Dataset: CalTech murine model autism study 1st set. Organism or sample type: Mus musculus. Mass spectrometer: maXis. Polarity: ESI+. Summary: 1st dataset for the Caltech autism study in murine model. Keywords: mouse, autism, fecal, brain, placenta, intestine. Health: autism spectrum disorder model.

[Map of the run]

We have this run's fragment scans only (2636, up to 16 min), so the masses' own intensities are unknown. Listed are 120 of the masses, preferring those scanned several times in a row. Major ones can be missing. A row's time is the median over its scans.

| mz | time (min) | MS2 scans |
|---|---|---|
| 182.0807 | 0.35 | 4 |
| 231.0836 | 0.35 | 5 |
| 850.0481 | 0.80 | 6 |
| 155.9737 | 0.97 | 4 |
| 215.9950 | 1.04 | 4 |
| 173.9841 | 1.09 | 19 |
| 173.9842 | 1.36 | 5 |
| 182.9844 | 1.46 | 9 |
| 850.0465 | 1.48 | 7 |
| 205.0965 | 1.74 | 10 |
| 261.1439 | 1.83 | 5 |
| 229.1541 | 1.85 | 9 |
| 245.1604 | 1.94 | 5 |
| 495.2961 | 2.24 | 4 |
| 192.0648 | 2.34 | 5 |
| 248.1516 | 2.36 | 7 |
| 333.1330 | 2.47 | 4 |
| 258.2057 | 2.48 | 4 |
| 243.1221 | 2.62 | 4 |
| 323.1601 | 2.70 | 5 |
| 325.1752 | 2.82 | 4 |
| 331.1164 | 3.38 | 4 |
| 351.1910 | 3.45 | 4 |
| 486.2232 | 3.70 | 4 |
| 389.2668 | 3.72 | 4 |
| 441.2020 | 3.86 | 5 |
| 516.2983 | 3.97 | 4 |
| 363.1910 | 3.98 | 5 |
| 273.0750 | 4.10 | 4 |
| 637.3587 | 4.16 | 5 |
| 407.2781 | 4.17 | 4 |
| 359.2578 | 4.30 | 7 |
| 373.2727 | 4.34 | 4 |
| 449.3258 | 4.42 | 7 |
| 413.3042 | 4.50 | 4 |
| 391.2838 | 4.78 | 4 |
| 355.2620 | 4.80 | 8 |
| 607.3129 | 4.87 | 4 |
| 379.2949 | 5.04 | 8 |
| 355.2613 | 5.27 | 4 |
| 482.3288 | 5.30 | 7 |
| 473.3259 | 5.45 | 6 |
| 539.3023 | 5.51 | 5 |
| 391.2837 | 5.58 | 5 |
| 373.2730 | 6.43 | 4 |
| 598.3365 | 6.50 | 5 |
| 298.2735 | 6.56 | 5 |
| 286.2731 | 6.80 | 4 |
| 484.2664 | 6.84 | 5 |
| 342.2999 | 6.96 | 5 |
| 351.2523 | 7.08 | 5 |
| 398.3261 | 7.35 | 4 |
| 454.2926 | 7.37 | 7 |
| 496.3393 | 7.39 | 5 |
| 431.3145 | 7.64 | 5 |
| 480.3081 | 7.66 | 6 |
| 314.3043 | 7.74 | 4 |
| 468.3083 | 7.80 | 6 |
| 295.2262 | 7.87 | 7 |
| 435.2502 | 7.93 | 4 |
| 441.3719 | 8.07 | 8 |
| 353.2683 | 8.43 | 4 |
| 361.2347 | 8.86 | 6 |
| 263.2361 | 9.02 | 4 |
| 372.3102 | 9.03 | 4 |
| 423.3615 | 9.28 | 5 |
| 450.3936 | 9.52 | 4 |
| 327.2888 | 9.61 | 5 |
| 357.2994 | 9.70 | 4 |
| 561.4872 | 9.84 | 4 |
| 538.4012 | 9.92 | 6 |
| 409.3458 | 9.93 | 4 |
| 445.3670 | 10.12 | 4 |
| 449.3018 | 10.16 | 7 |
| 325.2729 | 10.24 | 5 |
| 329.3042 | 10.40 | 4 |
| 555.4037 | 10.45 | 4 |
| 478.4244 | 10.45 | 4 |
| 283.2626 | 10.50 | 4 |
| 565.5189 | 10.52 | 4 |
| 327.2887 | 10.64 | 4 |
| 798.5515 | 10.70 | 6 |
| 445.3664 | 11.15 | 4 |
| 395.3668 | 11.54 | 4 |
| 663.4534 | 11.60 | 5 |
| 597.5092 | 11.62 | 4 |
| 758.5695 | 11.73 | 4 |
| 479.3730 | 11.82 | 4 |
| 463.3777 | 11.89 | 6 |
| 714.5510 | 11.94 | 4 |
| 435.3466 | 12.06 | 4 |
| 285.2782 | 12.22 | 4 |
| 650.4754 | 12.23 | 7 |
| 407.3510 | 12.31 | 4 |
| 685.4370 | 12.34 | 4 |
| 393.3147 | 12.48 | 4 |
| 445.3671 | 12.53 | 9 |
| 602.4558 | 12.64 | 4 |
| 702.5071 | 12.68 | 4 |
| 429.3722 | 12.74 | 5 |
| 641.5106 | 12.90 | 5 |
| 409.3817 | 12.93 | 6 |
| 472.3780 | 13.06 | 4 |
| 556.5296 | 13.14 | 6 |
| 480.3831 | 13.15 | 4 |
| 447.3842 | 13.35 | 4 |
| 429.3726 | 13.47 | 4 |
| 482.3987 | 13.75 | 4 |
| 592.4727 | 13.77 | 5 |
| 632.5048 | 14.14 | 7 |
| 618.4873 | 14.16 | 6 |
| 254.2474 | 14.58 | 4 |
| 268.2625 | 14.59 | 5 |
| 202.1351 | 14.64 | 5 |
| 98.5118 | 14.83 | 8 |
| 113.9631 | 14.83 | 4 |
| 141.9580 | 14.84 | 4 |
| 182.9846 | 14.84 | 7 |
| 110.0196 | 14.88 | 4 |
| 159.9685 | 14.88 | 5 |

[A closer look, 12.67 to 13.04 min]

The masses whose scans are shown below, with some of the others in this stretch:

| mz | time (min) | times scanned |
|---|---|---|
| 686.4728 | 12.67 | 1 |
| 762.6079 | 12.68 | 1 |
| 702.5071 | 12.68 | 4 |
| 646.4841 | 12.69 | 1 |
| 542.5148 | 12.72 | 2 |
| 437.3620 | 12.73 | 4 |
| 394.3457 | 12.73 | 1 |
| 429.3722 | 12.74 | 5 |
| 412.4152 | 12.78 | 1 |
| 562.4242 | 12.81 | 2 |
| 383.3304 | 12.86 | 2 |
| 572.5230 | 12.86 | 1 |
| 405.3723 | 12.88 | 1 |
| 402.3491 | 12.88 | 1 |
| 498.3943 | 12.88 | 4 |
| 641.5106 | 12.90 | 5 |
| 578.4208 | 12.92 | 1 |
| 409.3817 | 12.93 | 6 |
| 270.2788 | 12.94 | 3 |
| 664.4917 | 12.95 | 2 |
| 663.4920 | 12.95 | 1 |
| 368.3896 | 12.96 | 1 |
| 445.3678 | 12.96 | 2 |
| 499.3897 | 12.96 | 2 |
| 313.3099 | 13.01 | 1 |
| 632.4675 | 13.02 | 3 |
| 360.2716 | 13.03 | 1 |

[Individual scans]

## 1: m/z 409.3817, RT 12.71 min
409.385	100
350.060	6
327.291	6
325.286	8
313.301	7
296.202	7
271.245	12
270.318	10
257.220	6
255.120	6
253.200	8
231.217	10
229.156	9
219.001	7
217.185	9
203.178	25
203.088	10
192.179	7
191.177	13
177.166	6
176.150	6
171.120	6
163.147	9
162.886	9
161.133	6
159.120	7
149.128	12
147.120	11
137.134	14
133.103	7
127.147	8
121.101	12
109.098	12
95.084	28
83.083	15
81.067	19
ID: By mass alone: 163.147 C12H19+, 149.128 C6H17N2O2+, 127.147 C9H19+, 121.101 C9H13+.

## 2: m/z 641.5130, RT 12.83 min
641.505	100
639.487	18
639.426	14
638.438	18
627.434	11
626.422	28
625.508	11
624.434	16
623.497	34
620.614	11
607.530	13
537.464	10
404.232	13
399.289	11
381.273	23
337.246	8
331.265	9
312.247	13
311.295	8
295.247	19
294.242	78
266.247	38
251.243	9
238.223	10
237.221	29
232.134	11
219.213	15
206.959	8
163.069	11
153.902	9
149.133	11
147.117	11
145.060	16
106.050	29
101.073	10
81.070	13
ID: By mass alone: 149.133 C11H17+, 145.060 C5H9N2O3+, 106.050 C3H8NO3+, 81.070 C6H9+.

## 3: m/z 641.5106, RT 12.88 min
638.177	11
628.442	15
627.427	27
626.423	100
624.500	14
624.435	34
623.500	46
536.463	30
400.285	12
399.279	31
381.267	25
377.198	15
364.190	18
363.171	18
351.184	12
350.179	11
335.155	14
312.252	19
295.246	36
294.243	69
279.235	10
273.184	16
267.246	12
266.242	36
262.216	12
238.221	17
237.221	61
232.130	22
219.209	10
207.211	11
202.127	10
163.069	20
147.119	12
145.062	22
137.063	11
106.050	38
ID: Tentative composition C36H69N2O7+.

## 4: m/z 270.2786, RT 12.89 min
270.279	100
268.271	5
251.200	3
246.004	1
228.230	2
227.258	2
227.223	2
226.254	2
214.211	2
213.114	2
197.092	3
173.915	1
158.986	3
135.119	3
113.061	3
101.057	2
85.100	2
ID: Tentative composition C17H36NO+. A better scan would help confirm this.

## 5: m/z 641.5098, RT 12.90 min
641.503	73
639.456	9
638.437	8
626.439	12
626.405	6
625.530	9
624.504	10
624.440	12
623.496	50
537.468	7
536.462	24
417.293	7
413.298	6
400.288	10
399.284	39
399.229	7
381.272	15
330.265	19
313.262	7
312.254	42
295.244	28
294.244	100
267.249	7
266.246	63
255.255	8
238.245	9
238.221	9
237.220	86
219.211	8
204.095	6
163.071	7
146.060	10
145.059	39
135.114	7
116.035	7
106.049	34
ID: By mass alone: 116.035 C4H6NO3+, 106.049 C3H8NO3+.

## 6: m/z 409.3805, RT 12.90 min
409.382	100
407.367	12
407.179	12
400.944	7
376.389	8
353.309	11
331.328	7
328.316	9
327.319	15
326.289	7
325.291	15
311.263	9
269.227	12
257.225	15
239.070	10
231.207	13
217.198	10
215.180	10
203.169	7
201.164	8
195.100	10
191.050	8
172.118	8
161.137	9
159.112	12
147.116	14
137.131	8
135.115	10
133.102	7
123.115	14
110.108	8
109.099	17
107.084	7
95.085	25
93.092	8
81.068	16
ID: Tentative composition C30H49+. A better scan would help confirm this.

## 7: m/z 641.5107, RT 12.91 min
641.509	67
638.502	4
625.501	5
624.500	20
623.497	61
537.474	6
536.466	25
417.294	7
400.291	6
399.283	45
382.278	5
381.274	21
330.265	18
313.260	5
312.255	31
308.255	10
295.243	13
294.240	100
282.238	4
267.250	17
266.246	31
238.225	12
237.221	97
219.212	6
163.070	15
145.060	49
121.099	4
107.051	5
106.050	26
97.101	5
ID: The ion is C36H69N2O7+.
Peaks: 97.101 C7H13+; 106.050 C3H8NO3+; 145.060 C5H9N2O3+; 163.070 C5H11N2O4+; 237.221 C16H29O+; 266.246 C17H32NO+; 312.255 C21H32N2+•; 330.265 C21H34N2O+•; 381.274 C21H37N2O4+; 399.283 C21H39N2O5+; 417.294 C21H41N2O6+; 536.466 C33H62NO4+; 623.497 C36H67N2O6+ (loss of H2O); 641.509 C36H69N2O7+ (precursor)

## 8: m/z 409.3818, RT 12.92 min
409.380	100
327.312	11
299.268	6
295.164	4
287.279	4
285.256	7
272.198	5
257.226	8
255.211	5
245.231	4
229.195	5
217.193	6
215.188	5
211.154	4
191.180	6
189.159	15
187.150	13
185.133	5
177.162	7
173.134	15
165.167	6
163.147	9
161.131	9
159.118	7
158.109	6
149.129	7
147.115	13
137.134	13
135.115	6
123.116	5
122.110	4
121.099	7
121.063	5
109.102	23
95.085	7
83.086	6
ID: Tentative composition C30H49+.

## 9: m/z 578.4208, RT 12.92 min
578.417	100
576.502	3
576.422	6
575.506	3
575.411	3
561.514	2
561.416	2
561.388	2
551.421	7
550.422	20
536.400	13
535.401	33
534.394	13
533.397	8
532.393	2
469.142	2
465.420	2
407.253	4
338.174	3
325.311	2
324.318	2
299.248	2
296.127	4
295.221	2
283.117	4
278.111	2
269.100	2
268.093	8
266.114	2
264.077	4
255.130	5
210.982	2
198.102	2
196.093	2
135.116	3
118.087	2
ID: Neutral losses: CH3NO to 533.397. By mass alone: 135.116 C10H15+, 118.087 C5H12NO2+.

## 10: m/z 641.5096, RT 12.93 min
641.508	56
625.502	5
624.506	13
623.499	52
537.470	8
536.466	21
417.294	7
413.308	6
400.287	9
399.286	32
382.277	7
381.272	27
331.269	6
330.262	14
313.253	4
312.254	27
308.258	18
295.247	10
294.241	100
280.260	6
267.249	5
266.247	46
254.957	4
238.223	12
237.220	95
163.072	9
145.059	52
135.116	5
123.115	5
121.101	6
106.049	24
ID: C36H69N2O7+; most likely C36H68N2O7 as [M+H]+. No structure assigned.
Peaks: 106.049 C3H8NO3+; 121.101 C9H13+; 135.116 C10H15+; 163.072 C5H11N2O4+; 237.220 C16H29O+; 266.247 C17H32NO+; 294.241 C18H32NO2+; 308.258 C19H34NO2+; 312.254 C18H34NO3+; 330.262 C18H36NO4+; 381.272 C21H37N2O4+; 417.294 C21H41N2O6+; 536.466 C33H62NO4+; 623.499 C36H67N2O6+ (loss of H2O); 624.506 C36H68N2O6+•; 641.508 C36H69N2O7+ (precursor)
Ranked candidates for C36H68N2O7 [M+H]+: 14% Topostin D (D640), CCCCCCCCCCCCCC(CC(=O)NCC(=O)NC(CO)C(=O)O)OC(=O)CCCCCCCCCCCC(C)C; 14% CC(C)CCCCCCCCCCCC(=O)OC(CCCCCCCCCCC(C)C)CC(=O)NCC(=O)NC(CO)C(=O)O; 4% NAGlySer 15:0/16:0, CCCCCCCCCCCCCCC(=O)OC(CCCCCCCC)CCCCCCC(=O)NCC(=O)NC(CO)C(=O)O; 68% other

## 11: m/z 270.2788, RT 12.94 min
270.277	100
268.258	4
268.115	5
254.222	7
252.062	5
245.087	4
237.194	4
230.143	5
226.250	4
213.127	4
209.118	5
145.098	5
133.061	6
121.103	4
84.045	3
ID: Tentative composition C17H36NO+. A better scan would help confirm this.

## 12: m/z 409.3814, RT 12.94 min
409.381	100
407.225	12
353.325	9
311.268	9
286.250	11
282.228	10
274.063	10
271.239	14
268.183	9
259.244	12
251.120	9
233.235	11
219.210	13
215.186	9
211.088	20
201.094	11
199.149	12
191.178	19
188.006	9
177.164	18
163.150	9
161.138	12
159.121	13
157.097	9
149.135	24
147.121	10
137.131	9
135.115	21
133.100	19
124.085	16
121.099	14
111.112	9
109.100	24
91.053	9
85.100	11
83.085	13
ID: The ion is C30H49+. A better scan would help confirm this.

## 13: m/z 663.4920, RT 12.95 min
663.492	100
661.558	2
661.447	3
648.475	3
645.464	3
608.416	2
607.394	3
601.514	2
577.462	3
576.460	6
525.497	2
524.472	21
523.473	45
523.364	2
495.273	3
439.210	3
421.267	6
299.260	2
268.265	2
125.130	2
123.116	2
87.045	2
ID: Elutes with scan 10, and the two masses fit one molecule, C36H68N2O7, as [M+H]+ there and [M+Na]+ here. Tentatively CCCCCCCCCCCCCCCCCC(=O)OC(CCCCCC)CCCCCC(=O)NCC(=O)NC(CO)C(=O)O or a related isomer (C36H68N2O7, [M+Na]+). This ion alone may not settle the call.
Peaks: 87.045 C4H7O2+; 123.116 C9H15+; 421.267 C21H38N2NaO5+; 523.473 C34H62NNaO+•; 663.492 C36H68N2NaO7+ (precursor)

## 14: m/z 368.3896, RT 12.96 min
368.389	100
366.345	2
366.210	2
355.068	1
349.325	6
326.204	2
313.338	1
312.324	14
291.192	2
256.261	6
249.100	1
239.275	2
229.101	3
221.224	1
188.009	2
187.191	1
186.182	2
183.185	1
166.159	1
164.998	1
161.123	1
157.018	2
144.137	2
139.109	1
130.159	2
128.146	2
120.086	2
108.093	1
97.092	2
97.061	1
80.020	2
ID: By mass alone: 166.159 C11H20N+, 130.159 C8H20N+.

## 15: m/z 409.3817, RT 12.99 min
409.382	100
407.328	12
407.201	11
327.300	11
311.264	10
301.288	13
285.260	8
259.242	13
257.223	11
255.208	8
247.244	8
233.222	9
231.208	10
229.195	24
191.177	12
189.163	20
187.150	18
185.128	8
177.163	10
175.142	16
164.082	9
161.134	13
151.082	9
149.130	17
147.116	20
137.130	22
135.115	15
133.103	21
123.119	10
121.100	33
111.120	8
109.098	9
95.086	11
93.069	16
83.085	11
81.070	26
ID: The ion is C30H49+.

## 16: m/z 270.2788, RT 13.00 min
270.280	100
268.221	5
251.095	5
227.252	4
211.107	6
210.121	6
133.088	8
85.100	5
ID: Tentative composition C17H36NO+.

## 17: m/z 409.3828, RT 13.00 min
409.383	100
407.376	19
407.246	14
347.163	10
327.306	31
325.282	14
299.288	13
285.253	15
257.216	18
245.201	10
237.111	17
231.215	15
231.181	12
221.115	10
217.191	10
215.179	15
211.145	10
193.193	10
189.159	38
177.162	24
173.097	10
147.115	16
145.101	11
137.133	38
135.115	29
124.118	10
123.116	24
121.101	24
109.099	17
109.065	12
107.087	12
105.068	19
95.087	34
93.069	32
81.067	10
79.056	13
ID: Tentative composition C30H49+.

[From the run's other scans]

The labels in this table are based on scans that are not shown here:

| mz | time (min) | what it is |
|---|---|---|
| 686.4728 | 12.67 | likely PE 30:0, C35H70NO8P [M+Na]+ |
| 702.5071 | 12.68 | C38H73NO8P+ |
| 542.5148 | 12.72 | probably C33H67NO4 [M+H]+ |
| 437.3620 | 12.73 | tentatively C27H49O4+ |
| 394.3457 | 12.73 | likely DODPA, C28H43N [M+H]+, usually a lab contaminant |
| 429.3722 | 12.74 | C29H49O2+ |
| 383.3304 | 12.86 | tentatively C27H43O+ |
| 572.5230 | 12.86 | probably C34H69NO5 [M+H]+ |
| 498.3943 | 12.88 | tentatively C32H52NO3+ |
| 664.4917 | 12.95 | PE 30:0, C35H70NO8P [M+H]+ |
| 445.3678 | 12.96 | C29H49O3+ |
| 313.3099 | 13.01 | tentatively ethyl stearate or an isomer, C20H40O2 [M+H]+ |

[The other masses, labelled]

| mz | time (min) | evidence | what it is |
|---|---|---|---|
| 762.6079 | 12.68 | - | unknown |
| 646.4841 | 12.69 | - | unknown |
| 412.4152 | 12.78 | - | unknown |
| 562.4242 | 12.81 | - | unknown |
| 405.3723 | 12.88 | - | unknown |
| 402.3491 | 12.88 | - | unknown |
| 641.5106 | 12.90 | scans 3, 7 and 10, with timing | probably [M+H]+ of the molecule that gives 663.4920 (C36H68N2O7) |
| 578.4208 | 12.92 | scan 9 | unknown |
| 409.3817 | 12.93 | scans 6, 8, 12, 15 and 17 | tentatively C30H49+ |
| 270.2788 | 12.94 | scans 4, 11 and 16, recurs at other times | tentatively C17H36NO+ (perhaps background, or a peak's tail) |
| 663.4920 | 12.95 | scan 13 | tentatively CCCCCCCCCCCCCCCCCC(=O)OC(CCCCCC)CCCCCC(=O)NCC(=O)NC(CO)C(=O)O or an isomer, C36H68N2O7 [M+Na]+ |
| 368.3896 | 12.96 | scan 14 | unknown |
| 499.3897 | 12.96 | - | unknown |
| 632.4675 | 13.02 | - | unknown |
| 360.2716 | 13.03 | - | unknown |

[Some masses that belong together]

- At 12.95 min, 2 masses probably come from one molecule, tentatively CCCCCCCCCCCCCCCCCC(=O)OC(CCCCCC)CCCCCC(=O)NCC(=O)NC(CO)C(=O)O or an isomer (C36H68N2O7): 663.4920 [M+Na]+ and 641.5106 [M+H]+.